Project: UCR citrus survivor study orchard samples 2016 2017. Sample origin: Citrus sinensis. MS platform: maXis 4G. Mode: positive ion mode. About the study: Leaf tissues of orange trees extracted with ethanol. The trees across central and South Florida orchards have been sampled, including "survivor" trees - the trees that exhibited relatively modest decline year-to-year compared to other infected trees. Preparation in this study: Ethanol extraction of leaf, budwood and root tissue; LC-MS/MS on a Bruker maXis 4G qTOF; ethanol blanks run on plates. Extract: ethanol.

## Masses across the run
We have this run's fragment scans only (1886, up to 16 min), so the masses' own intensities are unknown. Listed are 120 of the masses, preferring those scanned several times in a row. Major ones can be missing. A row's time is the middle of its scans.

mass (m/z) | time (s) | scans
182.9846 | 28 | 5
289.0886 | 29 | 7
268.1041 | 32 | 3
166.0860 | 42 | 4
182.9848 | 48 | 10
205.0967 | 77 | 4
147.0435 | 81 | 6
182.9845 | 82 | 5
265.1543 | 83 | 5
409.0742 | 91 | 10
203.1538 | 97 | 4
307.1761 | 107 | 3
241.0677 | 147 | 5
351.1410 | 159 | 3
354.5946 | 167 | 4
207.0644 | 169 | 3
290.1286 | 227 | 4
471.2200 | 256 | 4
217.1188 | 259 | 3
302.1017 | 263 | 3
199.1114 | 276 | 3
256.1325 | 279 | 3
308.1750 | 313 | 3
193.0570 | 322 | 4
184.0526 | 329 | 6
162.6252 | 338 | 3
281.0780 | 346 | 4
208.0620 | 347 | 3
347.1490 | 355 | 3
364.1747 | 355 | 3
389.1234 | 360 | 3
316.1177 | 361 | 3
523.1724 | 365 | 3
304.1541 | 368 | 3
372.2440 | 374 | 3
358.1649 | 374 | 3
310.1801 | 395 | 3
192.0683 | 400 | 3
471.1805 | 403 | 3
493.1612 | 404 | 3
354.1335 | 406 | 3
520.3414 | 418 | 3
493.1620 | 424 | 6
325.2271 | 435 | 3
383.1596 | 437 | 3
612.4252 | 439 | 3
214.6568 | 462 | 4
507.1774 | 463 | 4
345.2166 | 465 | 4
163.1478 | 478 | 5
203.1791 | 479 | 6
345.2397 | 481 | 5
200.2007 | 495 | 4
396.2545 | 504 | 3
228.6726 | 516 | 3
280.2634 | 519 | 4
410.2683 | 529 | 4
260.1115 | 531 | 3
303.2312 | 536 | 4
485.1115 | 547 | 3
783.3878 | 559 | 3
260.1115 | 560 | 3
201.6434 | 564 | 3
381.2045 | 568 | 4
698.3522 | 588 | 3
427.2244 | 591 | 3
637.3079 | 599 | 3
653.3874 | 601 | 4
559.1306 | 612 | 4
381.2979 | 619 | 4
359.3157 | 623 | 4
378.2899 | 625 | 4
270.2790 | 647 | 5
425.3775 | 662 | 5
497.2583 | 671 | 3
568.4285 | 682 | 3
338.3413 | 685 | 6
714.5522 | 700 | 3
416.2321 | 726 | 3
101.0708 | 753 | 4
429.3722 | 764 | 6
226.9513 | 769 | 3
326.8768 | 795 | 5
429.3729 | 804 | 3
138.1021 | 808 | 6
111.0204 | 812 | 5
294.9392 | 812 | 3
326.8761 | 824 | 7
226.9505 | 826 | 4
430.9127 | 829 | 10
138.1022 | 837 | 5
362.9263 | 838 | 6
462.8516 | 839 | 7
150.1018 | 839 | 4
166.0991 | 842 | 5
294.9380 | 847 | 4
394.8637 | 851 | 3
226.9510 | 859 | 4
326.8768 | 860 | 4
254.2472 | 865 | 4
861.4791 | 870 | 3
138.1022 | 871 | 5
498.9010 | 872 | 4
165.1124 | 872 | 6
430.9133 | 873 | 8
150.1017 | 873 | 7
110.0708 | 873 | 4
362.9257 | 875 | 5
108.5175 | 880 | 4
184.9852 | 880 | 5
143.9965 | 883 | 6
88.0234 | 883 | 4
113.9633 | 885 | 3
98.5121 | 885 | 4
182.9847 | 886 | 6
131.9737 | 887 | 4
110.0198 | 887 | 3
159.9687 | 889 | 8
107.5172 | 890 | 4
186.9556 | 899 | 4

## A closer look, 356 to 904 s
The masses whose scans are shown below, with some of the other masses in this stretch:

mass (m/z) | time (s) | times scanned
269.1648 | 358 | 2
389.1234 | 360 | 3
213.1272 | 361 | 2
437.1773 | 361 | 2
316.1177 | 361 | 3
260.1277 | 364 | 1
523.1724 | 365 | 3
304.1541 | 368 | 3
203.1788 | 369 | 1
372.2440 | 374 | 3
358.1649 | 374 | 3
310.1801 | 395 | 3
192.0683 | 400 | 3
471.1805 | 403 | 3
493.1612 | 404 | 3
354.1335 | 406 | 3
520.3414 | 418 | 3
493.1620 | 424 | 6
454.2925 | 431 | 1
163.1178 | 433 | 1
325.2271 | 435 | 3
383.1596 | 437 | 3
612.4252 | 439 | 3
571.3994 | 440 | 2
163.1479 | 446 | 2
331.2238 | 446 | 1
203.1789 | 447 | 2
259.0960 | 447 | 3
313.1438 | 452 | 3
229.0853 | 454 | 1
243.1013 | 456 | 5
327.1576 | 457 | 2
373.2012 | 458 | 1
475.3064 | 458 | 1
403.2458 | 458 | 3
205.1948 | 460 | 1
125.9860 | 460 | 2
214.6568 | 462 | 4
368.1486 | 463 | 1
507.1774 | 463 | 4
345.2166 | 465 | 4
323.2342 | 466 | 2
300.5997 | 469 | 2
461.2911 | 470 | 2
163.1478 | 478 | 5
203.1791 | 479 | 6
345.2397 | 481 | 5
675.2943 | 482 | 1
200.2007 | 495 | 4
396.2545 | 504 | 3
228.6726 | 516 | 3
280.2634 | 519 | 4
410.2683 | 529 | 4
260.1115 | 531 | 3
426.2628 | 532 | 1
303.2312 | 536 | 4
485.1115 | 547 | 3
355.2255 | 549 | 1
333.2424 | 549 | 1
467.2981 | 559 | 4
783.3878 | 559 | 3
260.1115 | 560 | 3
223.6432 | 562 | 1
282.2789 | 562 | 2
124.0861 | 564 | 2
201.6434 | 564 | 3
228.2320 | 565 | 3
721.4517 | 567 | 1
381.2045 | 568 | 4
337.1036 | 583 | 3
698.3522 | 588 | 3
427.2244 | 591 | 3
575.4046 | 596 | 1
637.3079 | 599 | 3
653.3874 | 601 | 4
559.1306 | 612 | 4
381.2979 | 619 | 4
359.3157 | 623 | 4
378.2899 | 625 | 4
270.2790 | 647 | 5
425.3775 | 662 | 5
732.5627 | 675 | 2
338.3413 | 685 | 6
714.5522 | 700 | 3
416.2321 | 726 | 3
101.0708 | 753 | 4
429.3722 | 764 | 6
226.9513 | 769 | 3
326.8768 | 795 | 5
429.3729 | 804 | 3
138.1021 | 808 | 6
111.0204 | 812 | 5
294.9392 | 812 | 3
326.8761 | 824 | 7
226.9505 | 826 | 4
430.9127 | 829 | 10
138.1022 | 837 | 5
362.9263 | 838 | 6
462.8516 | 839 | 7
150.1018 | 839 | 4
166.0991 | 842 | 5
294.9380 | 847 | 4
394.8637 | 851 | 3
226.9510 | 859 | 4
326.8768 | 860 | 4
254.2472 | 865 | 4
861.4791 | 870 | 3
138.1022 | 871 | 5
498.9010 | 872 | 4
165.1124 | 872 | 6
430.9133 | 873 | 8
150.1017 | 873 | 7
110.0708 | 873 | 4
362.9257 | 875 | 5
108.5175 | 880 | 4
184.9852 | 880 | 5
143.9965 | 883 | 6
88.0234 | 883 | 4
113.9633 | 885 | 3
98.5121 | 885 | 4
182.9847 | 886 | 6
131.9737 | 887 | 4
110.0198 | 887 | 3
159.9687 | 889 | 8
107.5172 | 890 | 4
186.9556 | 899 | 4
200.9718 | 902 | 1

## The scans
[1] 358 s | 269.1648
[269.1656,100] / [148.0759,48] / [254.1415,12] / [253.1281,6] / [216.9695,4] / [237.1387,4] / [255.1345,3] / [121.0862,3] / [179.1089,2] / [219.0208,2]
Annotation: Tentatively Michler`s ketone, CN(C)c1ccc(C(=O)c2ccc(N(C)C)cc2)cc1 (C17H20N2O, [M+H]+). Estimated probability 0.60. Class: Benzene and substituted derivatives.
Possible structures for C17H20N2O [M+H]+ (probability): Michler`s ketone, CN(C)c1ccc(C(=O)c2ccc(N(C)C)cc2)cc1, p=0.60 | bis[3-(dimethylamino)phenyl]methanone, CN(C)c1cccc(C(=O)c2cccc(N(C)C)c2)c1, p=0.07 | not listed, p=0.33
Peaks: 269.1656 = C17H21N2O+ precursor | 254.1415 = C16H18N2O+• | 237.1387 = C16H17N2+ (loss of CH4O) | 148.0759 = C9H10NO+

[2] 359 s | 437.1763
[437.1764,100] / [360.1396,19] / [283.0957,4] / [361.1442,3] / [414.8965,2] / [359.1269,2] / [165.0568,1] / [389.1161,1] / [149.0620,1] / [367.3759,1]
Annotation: Tentative composition C30H21N4+.

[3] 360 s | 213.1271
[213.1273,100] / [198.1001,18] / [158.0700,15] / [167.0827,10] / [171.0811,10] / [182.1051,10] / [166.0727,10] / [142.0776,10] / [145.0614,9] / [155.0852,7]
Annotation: C15H17O+; most likely C15H16O as [M+H]+. No structure assigned.

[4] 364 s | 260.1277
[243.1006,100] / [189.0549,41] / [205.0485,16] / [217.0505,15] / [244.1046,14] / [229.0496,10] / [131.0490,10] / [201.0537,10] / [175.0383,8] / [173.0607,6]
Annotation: C15H18NO3+; most likely C15H14O3 as [M+NH4]+. No structure assigned. Estimated probability 0.73. Class: Coumarins and derivatives.
Possible structures for C15H14O3 [M+NH4]+ (probability): 7-methoxy-8-[(1Z)-3-methylbuta-1,3-dienyl]chromen-2-one, C=C(C)C=Cc1c(OC)ccc2ccc(=O)oc12, p=0.45 | 7-methoxy-8-(3-methylcyclobut-2-en-1-yl)chromen-2-one, COc1ccc2ccc(=O)oc2c1C1C=C(C)C1, p=0.05 | not listed, p=0.50
Peaks: 243.1006 = C15H15O3+ (loss of NH3) | 201.0537 = C12H9O3+ (loss of C3H9N) | 189.0549 = C11H9O3+ (loss of C4H9N) | 175.0383 = C10H7O3+ (loss of C5H11N) | 131.0490 = C9H7O+

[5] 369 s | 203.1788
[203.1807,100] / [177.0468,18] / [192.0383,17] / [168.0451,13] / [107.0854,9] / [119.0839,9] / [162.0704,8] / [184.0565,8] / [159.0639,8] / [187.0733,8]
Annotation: Small ions: 107.0854 C8H11+.

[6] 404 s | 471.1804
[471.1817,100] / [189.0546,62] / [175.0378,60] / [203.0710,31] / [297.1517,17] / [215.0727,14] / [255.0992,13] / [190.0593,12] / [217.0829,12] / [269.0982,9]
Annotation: C29H27O6+; most likely C29H26O6 as [M+H]+. No structure assigned. This scan alone may not settle the call. Estimated probability 0.87.
Peaks: 471.1817 = C29H27O6+ precursor | 255.0992 = C16H15O3+ | 203.0710 = C12H11O3+ | 189.0546 = C11H9O3+ | 175.0378 = C10H7O3+

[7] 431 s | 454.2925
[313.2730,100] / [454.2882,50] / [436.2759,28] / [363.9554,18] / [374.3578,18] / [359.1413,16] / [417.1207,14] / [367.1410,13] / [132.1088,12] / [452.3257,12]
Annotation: Tentative composition C21H45NO7P+.

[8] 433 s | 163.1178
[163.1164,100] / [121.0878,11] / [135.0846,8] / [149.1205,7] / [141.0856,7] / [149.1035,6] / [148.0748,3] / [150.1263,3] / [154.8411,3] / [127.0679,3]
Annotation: No confident match or formula.

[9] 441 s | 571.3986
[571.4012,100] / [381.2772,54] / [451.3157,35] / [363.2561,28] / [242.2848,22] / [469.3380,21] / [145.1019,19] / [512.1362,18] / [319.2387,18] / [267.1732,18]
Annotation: Tentative composition C35H55O6+. This scan alone may not settle the call.

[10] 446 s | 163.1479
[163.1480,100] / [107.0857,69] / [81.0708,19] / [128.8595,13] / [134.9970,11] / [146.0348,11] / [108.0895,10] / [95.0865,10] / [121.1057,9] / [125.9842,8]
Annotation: Ion formula C12H19+; adduct and structure open.

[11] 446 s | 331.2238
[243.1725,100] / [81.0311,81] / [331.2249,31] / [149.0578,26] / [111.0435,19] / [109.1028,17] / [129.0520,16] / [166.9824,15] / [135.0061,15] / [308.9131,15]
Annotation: Tentative composition C19H32NaO3+. Estimated probability 0.69. Class: Prenol lipids. This scan alone may not settle the call.
Possible structures for C19H32O3 [M+Na]+ (probability): CC1=CC2C(CC1OC(=O)C(C)C)C(C)CCC2C(C)(C)O, p=0.14 | not listed, p=0.86
Peaks: 331.2249 = C19H32NaO3+ precursor | 149.0578 = C7H10NaO2+ | 129.0520 = C4H10NaO3+ | 111.0435 = C6H7O2+ | 81.0311 = C3H6NaO+

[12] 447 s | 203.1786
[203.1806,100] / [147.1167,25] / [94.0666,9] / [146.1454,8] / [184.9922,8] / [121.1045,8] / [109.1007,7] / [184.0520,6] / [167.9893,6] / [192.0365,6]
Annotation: Losses from the precursor: C4H8 to 147.1167. Small ions: 147.1167 C11H15+, 109.1007 C8H13+.

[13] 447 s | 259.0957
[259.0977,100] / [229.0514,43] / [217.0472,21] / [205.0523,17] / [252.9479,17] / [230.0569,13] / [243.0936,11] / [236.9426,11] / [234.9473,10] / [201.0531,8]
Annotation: Tentative composition C15H15O4+. This scan alone may not settle the call.

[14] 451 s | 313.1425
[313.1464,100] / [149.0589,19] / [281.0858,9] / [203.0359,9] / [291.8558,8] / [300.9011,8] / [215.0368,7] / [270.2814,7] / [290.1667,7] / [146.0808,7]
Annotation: Small ions: 146.0808 C6H12NO3+.

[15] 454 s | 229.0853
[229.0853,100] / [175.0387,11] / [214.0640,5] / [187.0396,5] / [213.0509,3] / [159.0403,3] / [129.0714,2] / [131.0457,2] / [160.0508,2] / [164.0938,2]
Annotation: Ion formula C14H13O3+; adduct and structure open.

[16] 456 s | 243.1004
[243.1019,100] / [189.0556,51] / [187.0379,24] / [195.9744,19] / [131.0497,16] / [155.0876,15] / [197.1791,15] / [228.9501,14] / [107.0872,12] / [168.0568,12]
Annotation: Tentative composition C15H15O3+.

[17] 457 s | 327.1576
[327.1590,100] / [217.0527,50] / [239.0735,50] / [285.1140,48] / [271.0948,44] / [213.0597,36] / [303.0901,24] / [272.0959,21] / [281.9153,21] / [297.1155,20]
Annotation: Tentative composition C20H23O4+. Some main peaks are unassigned, so the spectrum may be mixed.

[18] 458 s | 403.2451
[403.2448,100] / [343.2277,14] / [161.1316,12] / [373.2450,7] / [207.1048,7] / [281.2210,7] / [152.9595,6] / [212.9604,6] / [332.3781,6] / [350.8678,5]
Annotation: Tentative composition C22H36NaO5+.

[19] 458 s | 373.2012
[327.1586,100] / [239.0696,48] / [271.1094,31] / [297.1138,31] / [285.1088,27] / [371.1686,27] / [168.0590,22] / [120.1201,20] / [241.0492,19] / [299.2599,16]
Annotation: Tentative composition C22H29O5+. Some main peaks are unassigned, so the spectrum may be mixed.

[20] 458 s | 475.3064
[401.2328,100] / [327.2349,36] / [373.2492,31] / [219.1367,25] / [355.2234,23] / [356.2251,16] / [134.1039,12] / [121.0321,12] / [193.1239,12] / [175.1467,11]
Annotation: Tentative composition C28H43O6+. This scan alone may not settle the call. Estimated probability 0.80.
Possible structures for C28H42O6 [M+H]+ (probability): Ambruticin, CCC1OC(C(C)=CC(C)C=CC2C(C)C2C=CC2OC(CC(=O)O)CC(O)C2O)CC=C1C, p=0.34 | not listed, p=0.66
Peaks: 401.2328 = C24H33O5+ (loss of C4H10O) | 373.2492 = C27H33O+ | 219.1367 = C14H19O2+ | 175.1467 = C13H19+

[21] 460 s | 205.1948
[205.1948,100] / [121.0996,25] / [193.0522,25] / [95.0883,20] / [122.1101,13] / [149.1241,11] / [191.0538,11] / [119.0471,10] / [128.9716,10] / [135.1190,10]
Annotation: Ion formula C15H25+; adduct and structure open. Some main peaks are unassigned, so the spectrum may be mixed.

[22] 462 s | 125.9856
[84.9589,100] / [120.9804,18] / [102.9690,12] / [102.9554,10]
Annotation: Probably not a sample metabolite as such: calcium adduct ion, CaC3H4NO2+. Estimated probability 0.89.

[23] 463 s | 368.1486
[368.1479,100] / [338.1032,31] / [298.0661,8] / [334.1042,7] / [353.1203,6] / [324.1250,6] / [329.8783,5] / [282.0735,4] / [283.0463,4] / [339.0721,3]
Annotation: Tentatively Oxypalmatine, COc1cc2c(cc1OC)-c1cc3ccc(OC)c(OC)c3c(=O)n1CC2 (C21H21NO5, [M+H]+). Estimated probability 0.56.
Possible structures for C21H21NO5 [M+H]+ (probability): Oxypalmatine, COc1cc2c(cc1OC)-c1cc3ccc(OC)c(OC)c3c(=O)n1CC2, p=0.56 | COc1ccc2cc3n(c(=O)c2c1)CCc1c-3cc(OC)c(OC)c1OC, p=0.04 | COc1cc2c(cc1OC)CCN1C(=O)c3c(ccc(OC)c3OC)C1=C2, p=0.03 | not listed, p=0.37
Peaks: 368.1479 = C21H22NO5+ precursor | 338.1032 = C19H16NO5+ (loss of C2H6) | 334.1042 = C20H16NO4+ | 283.0463 = C15H9NO5+• | 282.0735 = C16H12NO4+ (loss of C5H10O)

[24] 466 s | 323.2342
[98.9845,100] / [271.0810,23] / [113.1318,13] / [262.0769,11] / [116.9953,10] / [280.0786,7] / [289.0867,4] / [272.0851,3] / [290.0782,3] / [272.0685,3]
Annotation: Tentatively Bis(2-ethylhexyl) phosphate, CCCCC(CC)COP(=O)(O)OCC(CC)CCCC (C16H35O4P, [M+H]+). Estimated probability 0.58. Class: Organic phosphoric acids and derivatives.
Possible structures for C16H35O4P [M+H]+ (probability): Bis(2-ethylhexyl) phosphate, CCCCC(CC)COP(=O)(O)OCC(CC)CCCC, p=0.58 | not listed, p=0.42
Peaks: 113.1318 = C8H17+ | 98.9845 = H4O4P+

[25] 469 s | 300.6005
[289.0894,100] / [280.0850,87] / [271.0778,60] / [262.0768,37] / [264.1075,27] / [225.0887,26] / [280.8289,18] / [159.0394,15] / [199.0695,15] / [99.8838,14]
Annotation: No annotation.

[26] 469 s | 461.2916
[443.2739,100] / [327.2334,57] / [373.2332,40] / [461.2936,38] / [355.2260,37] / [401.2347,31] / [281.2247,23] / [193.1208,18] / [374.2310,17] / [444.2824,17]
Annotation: Tentative composition C27H41O6+. This scan alone may not settle the call.

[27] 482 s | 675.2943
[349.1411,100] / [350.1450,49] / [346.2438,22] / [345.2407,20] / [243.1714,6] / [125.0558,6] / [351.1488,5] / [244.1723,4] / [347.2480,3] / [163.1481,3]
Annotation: Tentative composition C40H44NaO8+. Estimated probability 0.64.
Peaks: 243.1714 = C15H24NaO+

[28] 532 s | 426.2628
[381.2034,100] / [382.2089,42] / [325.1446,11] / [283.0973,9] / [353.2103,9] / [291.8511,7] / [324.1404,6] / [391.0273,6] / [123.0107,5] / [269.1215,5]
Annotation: Tentative composition C26H36NO4+. This scan alone may not settle the call. Estimated probability 0.72.
Peaks: 381.2034 = C24H29O4+ (loss of C2H7N) | 353.2103 = C23H29O3+ (loss of C3H7NO) | 325.1446 = C20H21O4+ | 283.0973 = C17H15O4+

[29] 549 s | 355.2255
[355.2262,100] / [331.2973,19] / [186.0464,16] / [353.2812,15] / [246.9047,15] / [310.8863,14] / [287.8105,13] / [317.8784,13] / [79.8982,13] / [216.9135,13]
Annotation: Tentative composition C23H31O3+.

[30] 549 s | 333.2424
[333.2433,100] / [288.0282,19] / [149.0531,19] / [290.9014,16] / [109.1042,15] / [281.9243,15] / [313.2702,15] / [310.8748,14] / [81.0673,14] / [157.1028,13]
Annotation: Tentative composition C21H33O3+. Some main peaks are unassigned, so the spectrum may be mixed.

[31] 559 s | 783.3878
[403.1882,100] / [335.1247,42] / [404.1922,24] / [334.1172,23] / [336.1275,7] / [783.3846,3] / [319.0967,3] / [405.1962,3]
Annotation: Tentative composition C48H56NaO8+. Estimated probability 0.86. Class: Coumarins and derivatives.

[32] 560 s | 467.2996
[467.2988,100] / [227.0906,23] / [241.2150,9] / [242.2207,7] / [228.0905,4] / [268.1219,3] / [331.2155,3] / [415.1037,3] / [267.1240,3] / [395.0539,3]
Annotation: Tentative composition C26H43O7+. Estimated probability 0.58.
Peaks: 467.2988 = C26H43O7+ precursor | 241.2150 = C15H29O2+ | 227.0906 = C11H15O5+

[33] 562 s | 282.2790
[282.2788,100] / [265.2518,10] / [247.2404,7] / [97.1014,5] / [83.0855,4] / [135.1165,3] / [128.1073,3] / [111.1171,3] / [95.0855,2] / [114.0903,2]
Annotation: A weak lead: FA 18:1 amide, C18H35NO, [M+H]+. Estimated probability 0.51.
Peaks: 282.2788 = C18H36NO+ precursor | 265.2518 = C18H33O+ (loss of NH3) | 247.2404 = C18H31+ (loss of H2O + NH3) | 135.1165 = C10H15+ | 128.1073 = C7H14NO+ | 114.0903 = C6H12NO+ | 111.1171 = C8H15+ | 97.1014 = C7H13+ | 95.0855 = C7H11+ | 83.0855 = C6H11+

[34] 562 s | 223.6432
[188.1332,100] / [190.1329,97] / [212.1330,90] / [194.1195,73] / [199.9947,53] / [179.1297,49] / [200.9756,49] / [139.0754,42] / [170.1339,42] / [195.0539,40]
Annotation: Not annotated.

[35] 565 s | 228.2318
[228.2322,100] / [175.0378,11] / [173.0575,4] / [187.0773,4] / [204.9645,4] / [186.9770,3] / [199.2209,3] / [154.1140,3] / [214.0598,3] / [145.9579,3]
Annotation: Tentative composition C14H30NO+.

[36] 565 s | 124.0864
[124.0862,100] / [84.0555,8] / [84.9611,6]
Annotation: C6H10N3+; most likely C6H9N3 as [M+H]+. No structure assigned. This scan alone may not settle the call. Estimated probability 0.87.
Possible structures for C6H9N3 [M+H]+ (probability): 1-cyclopropylpyrazol-3-amine, Nc1ccn(C2CC2)n1, p=0.08 | 2-(azetidin-1-yl)-1H-imidazole, c1c[nH]c(N2CCC2)n1, p=0.05 | not listed, p=0.87
Peaks: 124.0862 = C6H10N3+ precursor | 84.0555 = C3H6N3+ (loss of C3H4)

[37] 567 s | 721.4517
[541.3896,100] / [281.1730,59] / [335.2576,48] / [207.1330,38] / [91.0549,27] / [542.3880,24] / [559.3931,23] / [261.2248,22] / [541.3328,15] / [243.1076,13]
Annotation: Losses from the precursor: C6H12O6 to 541.3896. Small ions: 91.0549 C7H7+. Possible markers: 91.0549 (benzyl or tropylium).

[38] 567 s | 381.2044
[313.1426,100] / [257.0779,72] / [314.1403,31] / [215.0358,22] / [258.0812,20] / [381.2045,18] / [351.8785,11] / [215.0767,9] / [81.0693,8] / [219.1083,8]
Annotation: Tentative composition C24H29O4+. This scan alone may not settle the call.

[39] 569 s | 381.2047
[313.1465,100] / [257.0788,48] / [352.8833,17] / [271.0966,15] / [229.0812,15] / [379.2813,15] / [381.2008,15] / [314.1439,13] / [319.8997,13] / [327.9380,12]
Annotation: Tentative composition C24H29O4+. This scan alone may not settle the call. Some main peaks are unassigned, so the spectrum may be mixed.

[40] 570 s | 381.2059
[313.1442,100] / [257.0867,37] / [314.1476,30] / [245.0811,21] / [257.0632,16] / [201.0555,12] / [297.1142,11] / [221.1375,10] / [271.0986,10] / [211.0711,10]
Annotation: Tentative composition C24H29O4+. This scan alone may not settle the call. Estimated probability 0.78.
Peaks: 313.1442 = C19H21O4+ (loss of C5H8) | 245.0811 = C14H13O4+

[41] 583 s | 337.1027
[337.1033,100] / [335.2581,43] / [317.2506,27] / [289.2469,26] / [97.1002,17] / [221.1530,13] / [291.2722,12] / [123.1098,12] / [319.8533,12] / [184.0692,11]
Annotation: Small ions: 97.1002 C7H13+.

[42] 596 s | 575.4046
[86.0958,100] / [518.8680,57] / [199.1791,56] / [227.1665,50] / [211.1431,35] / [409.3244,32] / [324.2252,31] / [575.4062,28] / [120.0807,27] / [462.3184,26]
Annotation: Small ions: 120.0807 C8H10N+, 86.0958 C5H12N+. Possible markers: 120.0807 (phenylalanine immonium), 86.0958 (leucine or isoleucine immonium).

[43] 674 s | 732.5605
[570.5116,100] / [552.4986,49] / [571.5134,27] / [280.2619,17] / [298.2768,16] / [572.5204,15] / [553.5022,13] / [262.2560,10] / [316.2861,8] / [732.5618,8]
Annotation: Tentative composition C40H78NO10+. This scan alone may not settle the call.

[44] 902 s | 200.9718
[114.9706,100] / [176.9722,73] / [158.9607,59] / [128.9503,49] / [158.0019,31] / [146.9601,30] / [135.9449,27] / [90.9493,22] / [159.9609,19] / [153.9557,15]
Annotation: Reads as inorganic or metal-containing ion. Estimated probability 0.80.

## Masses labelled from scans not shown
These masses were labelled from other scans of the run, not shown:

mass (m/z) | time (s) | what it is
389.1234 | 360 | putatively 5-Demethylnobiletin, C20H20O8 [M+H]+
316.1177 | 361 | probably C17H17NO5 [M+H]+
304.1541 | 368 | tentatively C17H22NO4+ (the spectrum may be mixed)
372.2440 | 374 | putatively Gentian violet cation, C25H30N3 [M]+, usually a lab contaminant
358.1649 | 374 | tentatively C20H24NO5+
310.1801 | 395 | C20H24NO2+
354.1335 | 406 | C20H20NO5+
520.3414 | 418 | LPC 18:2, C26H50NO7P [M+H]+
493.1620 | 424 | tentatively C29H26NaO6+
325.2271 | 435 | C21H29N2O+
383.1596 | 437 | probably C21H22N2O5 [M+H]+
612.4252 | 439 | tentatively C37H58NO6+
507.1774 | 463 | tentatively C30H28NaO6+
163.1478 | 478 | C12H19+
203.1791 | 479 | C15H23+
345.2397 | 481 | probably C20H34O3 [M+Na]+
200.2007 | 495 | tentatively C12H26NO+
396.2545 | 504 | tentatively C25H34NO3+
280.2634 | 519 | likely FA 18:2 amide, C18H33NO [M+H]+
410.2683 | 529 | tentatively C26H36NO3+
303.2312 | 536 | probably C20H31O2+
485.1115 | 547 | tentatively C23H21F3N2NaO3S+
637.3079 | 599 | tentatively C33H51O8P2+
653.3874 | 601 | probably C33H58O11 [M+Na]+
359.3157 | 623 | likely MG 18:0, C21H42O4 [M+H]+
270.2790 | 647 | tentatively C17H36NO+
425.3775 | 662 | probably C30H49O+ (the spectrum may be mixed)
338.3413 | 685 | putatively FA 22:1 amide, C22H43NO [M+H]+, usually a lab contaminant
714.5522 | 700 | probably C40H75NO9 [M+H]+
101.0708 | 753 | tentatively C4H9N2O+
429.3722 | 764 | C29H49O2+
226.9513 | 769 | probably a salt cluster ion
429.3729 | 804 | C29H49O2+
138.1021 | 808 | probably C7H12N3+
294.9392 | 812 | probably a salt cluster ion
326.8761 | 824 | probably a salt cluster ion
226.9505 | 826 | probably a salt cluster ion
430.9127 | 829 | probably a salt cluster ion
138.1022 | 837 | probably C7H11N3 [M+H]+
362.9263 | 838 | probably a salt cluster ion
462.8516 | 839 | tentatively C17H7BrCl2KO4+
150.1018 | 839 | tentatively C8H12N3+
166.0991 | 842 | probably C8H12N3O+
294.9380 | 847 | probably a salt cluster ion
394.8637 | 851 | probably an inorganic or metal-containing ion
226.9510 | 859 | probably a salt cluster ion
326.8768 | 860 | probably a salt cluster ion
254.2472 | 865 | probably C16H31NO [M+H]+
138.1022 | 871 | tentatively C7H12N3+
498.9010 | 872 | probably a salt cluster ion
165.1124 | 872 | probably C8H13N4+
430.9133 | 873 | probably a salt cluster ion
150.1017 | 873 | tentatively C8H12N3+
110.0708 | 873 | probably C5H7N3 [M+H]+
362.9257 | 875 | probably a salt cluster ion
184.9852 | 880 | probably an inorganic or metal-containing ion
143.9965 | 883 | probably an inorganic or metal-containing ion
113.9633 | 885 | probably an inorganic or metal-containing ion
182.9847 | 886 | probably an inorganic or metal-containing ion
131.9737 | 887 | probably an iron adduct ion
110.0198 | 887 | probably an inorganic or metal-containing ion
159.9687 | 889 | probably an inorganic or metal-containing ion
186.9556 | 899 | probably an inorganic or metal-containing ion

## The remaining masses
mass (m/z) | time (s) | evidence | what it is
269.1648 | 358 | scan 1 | tentatively Michler`s ketone, C17H20N2O [M+H]+, usually a lab contaminant
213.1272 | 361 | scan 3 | probably C15H16O [M+H]+
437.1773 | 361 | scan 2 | tentatively C30H21N4+
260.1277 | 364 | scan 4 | probably C15H14O3 [M+NH4]+
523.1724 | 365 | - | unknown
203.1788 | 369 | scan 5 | unknown
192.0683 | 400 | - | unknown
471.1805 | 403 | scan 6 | probably C29H26O6 [M+H]+
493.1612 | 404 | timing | probably [M+Na]+ of the molecule that gives 471.1805 (C29H26O6)
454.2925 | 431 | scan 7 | tentatively C21H45NO7P+
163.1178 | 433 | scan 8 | unknown
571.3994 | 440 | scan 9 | tentatively C35H55O6+
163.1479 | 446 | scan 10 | probably C12H19+
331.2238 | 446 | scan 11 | tentatively C19H32NaO3+
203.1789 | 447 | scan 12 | unknown
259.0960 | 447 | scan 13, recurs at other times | tentatively C15H15O4+ (perhaps background, or a peak's tail)
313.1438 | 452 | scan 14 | unknown
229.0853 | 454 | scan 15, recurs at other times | probably C14H13O3+ (perhaps background, or a peak's tail)
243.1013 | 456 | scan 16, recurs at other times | tentatively C15H15O3+ (perhaps background, or a peak's tail)
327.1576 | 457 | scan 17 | tentatively C20H23O4+ (the spectrum may be mixed)
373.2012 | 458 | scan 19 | tentatively C22H29O5+ (the spectrum may be mixed)
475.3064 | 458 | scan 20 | tentatively C28H43O6+
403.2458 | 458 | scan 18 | tentatively C22H36NaO5+
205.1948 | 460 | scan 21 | probably C15H25+ (the spectrum may be mixed)
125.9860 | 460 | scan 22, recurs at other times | probably a calcium adduct ion (perhaps background, or a peak's tail)
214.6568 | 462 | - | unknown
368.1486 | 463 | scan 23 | tentatively Oxypalmatine, C21H21NO5 [M+H]+
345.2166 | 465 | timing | probably [M+Na]+ of the molecule that gives 323.2342 (tentatively Bis(2-ethylhexyl) phosphate), usually a lab contaminant
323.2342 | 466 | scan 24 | tentatively Bis(2-ethylhexyl) phosphate, C16H35O4P [M+H]+, usually a lab contaminant
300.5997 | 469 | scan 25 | unknown
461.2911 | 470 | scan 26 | tentatively C27H41O6+
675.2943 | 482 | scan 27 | tentatively C40H44NaO8+
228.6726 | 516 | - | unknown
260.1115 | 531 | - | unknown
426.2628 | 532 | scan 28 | tentatively C26H36NO4+
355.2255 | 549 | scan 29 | tentatively C23H31O3+
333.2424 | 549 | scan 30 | tentatively C21H33O3+ (the spectrum may be mixed)
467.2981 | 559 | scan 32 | tentatively C26H43O7+
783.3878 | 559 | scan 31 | tentatively C48H56NaO8+
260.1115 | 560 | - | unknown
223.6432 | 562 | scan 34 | unknown
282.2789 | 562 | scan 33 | tentatively FA 18:1 amide, C18H35NO [M+H]+, usually a lab contaminant
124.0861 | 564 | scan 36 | probably C6H9N3 [M+H]+
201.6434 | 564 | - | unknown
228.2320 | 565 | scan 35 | tentatively C14H30NO+
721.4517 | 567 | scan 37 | unknown
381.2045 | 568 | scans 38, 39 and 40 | tentatively C24H29O4+
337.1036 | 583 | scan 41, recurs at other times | unknown (perhaps background, or a peak's tail)
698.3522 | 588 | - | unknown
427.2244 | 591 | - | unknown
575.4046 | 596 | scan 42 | unknown
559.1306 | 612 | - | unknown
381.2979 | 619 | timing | probably [M+Na]+ of the molecule that gives 359.3157 (likely MG 18:0)
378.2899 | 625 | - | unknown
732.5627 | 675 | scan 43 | tentatively C40H78NO10+
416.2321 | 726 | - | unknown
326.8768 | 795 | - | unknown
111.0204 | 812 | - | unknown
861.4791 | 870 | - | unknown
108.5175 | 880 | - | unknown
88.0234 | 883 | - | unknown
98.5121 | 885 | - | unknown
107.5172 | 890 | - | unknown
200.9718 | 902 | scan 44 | probably an inorganic or metal-containing ion

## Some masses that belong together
- At 403 s, 2 masses probably come from one molecule, C29H26O6: 471.1805 [M+H]+ and 493.1612 [M+Na]+.
- At 466 s, 2 masses probably come from one molecule, tentatively Bis(2-ethylhexyl) phosphate (C16H35O4P), usually a lab contaminant: 323.2342 [M+H]+ and 345.2166 [M+Na]+.
- At 623 s, 2 masses probably come from one molecule, likely MG 18:0 (C21H42O4): 359.3157 [M+H]+ and 381.2979 [M+Na]+.